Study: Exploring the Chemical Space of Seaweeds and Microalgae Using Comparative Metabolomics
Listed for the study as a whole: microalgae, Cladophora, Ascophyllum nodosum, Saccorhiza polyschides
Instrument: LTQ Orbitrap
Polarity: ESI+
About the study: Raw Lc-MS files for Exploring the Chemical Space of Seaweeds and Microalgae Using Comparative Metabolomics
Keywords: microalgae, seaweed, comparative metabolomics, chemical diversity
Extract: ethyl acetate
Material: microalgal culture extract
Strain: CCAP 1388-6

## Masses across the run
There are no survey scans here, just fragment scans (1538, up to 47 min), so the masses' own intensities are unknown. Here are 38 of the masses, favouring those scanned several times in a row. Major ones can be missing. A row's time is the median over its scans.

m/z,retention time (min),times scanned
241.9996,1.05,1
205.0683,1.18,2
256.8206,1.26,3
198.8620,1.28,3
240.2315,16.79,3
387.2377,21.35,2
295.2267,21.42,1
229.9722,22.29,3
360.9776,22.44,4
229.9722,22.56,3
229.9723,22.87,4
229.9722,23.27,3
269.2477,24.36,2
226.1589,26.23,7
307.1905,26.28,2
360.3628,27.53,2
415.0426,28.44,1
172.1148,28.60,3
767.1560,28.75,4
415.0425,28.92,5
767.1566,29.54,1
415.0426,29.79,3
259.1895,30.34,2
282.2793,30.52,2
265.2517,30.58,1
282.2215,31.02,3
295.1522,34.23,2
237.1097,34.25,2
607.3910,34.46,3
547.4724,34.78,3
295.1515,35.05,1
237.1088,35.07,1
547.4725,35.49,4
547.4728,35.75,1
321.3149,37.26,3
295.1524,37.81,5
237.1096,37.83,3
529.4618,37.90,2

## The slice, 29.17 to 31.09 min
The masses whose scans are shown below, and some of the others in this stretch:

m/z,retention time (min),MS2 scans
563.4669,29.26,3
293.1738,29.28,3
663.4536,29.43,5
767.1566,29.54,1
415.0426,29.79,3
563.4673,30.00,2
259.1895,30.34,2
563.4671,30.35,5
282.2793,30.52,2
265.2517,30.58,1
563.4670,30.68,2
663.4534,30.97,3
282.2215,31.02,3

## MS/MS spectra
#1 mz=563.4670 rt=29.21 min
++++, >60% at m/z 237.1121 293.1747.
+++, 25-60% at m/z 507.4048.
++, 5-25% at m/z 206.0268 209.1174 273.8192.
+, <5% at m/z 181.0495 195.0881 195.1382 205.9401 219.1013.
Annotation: Tentative composition C35H63O5+. Confidence 0.57.
Peak assignments: 209.1174 = C12H17O3+; 237.1121 = C13H17O4+; 293.1747 = C17H25O4+; 507.4048 = C31H55O5+

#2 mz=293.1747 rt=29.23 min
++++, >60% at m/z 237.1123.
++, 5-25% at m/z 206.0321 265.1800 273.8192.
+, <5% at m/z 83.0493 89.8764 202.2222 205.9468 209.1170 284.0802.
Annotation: C17H25O4+; most likely C17H24O4 as [M+H]+. No structure assigned. Confidence 0.82.
Peak assignments: 209.1170 = C12H17O3+; 237.1123 = C13H17O4+; 265.1800 = C16H25O3+

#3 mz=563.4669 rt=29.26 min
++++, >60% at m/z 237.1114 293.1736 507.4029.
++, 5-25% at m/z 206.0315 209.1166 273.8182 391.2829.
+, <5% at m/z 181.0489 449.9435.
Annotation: Tentative composition C35H63O5+. Confidence 0.57.
Peak assignments: 209.1166 = C12H17O3+; 237.1114 = C13H17O4+; 507.4029 = C31H55O5+

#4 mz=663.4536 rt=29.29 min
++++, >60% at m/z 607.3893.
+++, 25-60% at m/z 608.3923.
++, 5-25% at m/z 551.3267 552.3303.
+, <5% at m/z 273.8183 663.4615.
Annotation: Likely Tris(2,4-di-tert-butylphenyl)phosphate, CC(C)(C)c1ccc(OP(=O)(Oc2ccc(C(C)(C)C)cc2C(C)(C)C)Oc2ccc(C(C)(C)C)cc2C(C)(C)C)c(C(C)(C)C)c1 or a close isomer (C42H63O4P, [M+H]+). Confidence 0.81.
Possible structures for C42H63O4P [M+H]+ (probability): 43% Tris(2,4-di-tert-butylphenyl)phosphate, CC(C)(C)c1ccc(OP(=O)(Oc2ccc(C(C)(C)C)cc2C(C)(C)C)Oc2ccc(C(C)(C)C)cc2C(C)(C)C)c(C(C)(C)C)c1; 57% other
Peak assignments: 607.3893 = C38H56O4P+; 663.4615 = precursor

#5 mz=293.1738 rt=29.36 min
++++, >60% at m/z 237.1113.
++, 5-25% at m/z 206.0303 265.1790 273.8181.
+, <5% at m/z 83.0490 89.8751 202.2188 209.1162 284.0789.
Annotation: Tentative composition C17H25O4+. A better scan would help confirm this. Confidence 0.73.
Peak assignments: 209.1162 = C12H17O3+; 237.1113 = C13H17O4+; 265.1790 = C16H25O3+

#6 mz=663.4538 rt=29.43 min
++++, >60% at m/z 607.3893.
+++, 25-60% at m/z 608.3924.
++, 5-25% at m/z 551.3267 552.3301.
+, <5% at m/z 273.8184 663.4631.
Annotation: Likely Tris(2,4-di-tert-butylphenyl)phosphate, CC(C)(C)c1ccc(OP(=O)(Oc2ccc(C(C)(C)C)cc2C(C)(C)C)Oc2ccc(C(C)(C)C)cc2C(C)(C)C)c(C(C)(C)C)c1 or a close isomer (C42H63O4P, [M+H]+). Confidence 0.82.
Possible structures for C42H63O4P [M+H]+ (probability): 43% Tris(2,4-di-tert-butylphenyl)phosphate, CC(C)(C)c1ccc(OP(=O)(Oc2ccc(C(C)(C)C)cc2C(C)(C)C)Oc2ccc(C(C)(C)C)cc2C(C)(C)C)c(C(C)(C)C)c1; 57% other
Peak assignments: 607.3893 = C38H56O4P+

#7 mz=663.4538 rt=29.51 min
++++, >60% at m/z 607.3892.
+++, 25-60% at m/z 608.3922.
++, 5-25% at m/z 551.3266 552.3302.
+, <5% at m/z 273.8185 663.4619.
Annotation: The ion is C42H64O4P+.

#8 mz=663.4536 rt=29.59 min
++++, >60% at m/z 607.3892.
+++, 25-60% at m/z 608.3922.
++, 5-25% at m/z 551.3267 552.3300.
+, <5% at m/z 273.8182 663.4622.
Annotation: Likely Tris(2,4-di-tert-butylphenyl)phosphate, CC(C)(C)c1ccc(OP(=O)(Oc2ccc(C(C)(C)C)cc2C(C)(C)C)Oc2ccc(C(C)(C)C)cc2C(C)(C)C)c(C(C)(C)C)c1 or a close isomer (C42H63O4P, [M+H]+). Confidence 0.82.
Possible structures for C42H63O4P [M+H]+ (probability): 43% Tris(2,4-di-tert-butylphenyl)phosphate, CC(C)(C)c1ccc(OP(=O)(Oc2ccc(C(C)(C)C)cc2C(C)(C)C)Oc2ccc(C(C)(C)C)cc2C(C)(C)C)c(C(C)(C)C)c1; 57% other
Peak assignments: 607.3892 = C38H56O4P+

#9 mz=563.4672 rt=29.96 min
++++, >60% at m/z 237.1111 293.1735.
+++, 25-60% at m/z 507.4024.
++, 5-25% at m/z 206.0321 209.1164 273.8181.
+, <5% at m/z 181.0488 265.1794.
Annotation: Tentative composition C35H63O5+.

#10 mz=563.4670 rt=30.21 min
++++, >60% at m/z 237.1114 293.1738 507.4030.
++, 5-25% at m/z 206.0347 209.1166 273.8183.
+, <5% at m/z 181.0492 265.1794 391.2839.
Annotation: Tentative composition C35H63O5+. Confidence 0.57.
Peak assignments: 209.1166 = C12H17O3+; 237.1114 = C13H17O4+; 293.1738 = C17H25O4+; 507.4030 = C31H55O5+

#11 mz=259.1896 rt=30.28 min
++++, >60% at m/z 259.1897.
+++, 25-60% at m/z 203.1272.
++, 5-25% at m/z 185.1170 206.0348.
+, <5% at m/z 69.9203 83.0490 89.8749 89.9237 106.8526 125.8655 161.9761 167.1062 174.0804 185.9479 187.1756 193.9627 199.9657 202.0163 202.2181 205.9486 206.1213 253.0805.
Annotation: C14H27O4+; most likely C14H26O4 as [M+H]+. No structure assigned. A better scan would help confirm this. Confidence 0.74.
Possible structures for C14H26O4 [M+H]+ (probability): 7% dibutyladipate, CCCCOC(=O)CCCCC(=O)OCCCC; 3% Diisobutyl adipate, CC(C)COC(=O)CCCCC(=O)OCC(C)C; 3% 10-butoxy-10-oxodecanoic acid, CCCCOC(=O)CCCCCCCCC(=O)O (in silico); 87% other
Peak assignments: 83.0490 = C5H7O+; 185.1170 = C10H17O3+; 203.1272 = C10H19O4+; 259.1897 = precursor

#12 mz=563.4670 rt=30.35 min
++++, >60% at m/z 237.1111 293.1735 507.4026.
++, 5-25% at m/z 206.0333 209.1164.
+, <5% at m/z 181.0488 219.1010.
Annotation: Tentative composition C35H63O5+.

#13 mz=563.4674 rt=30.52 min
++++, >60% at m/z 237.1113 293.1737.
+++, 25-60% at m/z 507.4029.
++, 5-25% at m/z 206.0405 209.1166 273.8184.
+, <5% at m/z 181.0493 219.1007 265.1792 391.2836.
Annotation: Tentative composition C35H63O5+. Confidence 0.57.
Peak assignments: 209.1166 = C12H17O3+; 237.1113 = C13H17O4+; 507.4029 = C31H55O5+

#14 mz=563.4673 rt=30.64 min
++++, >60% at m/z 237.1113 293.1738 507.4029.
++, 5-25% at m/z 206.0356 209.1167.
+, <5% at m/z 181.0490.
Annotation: Tentative composition C35H63O5+. Confidence 0.57.
Peak assignments: 209.1167 = C12H17O3+; 237.1113 = C13H17O4+; 293.1738 = C17H25O4+; 507.4029 = C31H55O5+

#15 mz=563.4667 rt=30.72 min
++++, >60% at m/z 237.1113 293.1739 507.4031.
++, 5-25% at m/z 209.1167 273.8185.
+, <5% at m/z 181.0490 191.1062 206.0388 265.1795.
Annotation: Tentative composition C35H63O5+. Confidence 0.57.
Peak assignments: 209.1167 = C12H17O3+; 237.1113 = C13H17O4+; 293.1739 = C17H25O4+; 507.4031 = C31H55O5+

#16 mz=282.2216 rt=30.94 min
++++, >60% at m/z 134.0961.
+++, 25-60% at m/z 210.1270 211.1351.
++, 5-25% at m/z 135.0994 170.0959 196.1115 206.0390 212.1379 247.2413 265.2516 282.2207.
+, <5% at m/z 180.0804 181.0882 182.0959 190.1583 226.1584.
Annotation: C20H28N+; most likely C20H27N as [M+H]+. No structure assigned. Confidence 0.98.
Possible structures for C20H27N [M+H]+ (probability): 32% N-phenyl-4-(2,4,4-trimethylpentan-2-yl)aniline, CC(C)(C)CC(C)(C)c1ccc(Nc2ccccc2)cc1; 4% DBDPA, CC(C)(C)c1ccc(Nc2ccc(C(C)(C)C)cc2)cc1; 64% other
Peak assignments: 134.0961 = C9H12N+; 170.0959 = C12H12N+; 182.0959 = C13H12N+; 196.1115 = C14H14N+; 210.1270 = C15H16N+; 211.1351 = C15H17N+•; 282.2207 = precursor

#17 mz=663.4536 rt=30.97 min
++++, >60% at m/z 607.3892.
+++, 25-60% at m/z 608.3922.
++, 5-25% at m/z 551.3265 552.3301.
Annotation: Likely Tris(2,4-di-tert-butylphenyl)phosphate, CC(C)(C)c1ccc(OP(=O)(Oc2ccc(C(C)(C)C)cc2C(C)(C)C)Oc2ccc(C(C)(C)C)cc2C(C)(C)C)c(C(C)(C)C)c1 or a close isomer (C42H63O4P, [M+H]+). Confidence 0.82.
Possible structures for C42H63O4P [M+H]+ (probability): 43% Tris(2,4-di-tert-butylphenyl)phosphate, CC(C)(C)c1ccc(OP(=O)(Oc2ccc(C(C)(C)C)cc2C(C)(C)C)Oc2ccc(C(C)(C)C)cc2C(C)(C)C)c(C(C)(C)C)c1; 57% other
Peak assignments: 607.3892 = C38H56O4P+

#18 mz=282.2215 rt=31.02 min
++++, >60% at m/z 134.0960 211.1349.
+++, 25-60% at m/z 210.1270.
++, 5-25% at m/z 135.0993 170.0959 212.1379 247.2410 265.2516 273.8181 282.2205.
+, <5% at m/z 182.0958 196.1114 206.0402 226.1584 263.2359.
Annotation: C20H28N+; most likely C20H27N as [M+H]+. No structure assigned. Confidence 0.99.
Possible structures for C20H27N [M+H]+ (probability): 32% N-phenyl-4-(2,4,4-trimethylpentan-2-yl)aniline, CC(C)(C)CC(C)(C)c1ccc(Nc2ccccc2)cc1; 4% DBDPA, CC(C)(C)c1ccc(Nc2ccc(C(C)(C)C)cc2)cc1; 64% other
Peak assignments: 134.0960 = C9H12N+; 170.0959 = C12H12N+; 196.1114 = C14H14N+; 210.1270 = C15H16N+; 211.1349 = C15H17N+•; 282.2205 = precursor

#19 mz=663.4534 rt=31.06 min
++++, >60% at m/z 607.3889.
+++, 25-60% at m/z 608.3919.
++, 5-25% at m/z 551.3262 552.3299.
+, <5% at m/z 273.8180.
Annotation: The ion is C42H64O4P+.

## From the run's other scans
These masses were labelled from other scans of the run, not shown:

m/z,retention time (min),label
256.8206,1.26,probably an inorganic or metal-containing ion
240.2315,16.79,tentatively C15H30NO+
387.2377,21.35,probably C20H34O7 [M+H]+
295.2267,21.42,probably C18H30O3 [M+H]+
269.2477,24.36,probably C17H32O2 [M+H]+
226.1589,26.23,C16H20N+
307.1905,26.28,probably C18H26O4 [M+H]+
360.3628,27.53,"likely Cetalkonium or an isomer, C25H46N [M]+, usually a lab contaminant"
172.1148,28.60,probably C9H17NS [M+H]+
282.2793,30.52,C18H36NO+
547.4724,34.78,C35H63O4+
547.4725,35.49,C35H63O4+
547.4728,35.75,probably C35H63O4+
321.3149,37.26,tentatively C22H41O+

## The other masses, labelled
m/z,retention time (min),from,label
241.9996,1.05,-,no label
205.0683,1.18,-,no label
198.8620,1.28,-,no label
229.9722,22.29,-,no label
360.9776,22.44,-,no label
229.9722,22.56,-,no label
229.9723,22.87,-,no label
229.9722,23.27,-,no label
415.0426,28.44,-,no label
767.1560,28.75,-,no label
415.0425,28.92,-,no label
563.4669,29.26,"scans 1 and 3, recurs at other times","tentatively C35H63O5+ (perhaps background, or a peak's tail)"
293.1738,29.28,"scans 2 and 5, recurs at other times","probably C17H24O4 [M+H]+ (perhaps background, or a peak's tail)"
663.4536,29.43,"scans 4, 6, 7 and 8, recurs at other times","likely Tris(2,4-di-tert-butylphenyl)phosphate or an isomer, C42H63O4P [M+H]+, usually a lab contaminant (perhaps background, or a peak's tail)"
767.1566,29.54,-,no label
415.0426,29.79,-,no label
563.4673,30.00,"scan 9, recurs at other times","tentatively C35H63O5+ (perhaps background, or a peak's tail)"
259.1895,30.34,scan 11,probably C14H26O4 [M+H]+
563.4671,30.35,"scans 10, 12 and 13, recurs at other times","tentatively C35H63O5+ (perhaps background, or a peak's tail)"
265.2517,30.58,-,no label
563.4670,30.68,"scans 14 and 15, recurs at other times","tentatively C35H63O5+ (perhaps background, or a peak's tail)"
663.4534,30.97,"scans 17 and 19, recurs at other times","likely Tris(2,4-di-tert-butylphenyl)phosphate or an isomer, C42H63O4P [M+H]+, usually a lab contaminant (perhaps background, or a peak's tail)"
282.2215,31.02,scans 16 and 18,probably C20H27N [M+H]+
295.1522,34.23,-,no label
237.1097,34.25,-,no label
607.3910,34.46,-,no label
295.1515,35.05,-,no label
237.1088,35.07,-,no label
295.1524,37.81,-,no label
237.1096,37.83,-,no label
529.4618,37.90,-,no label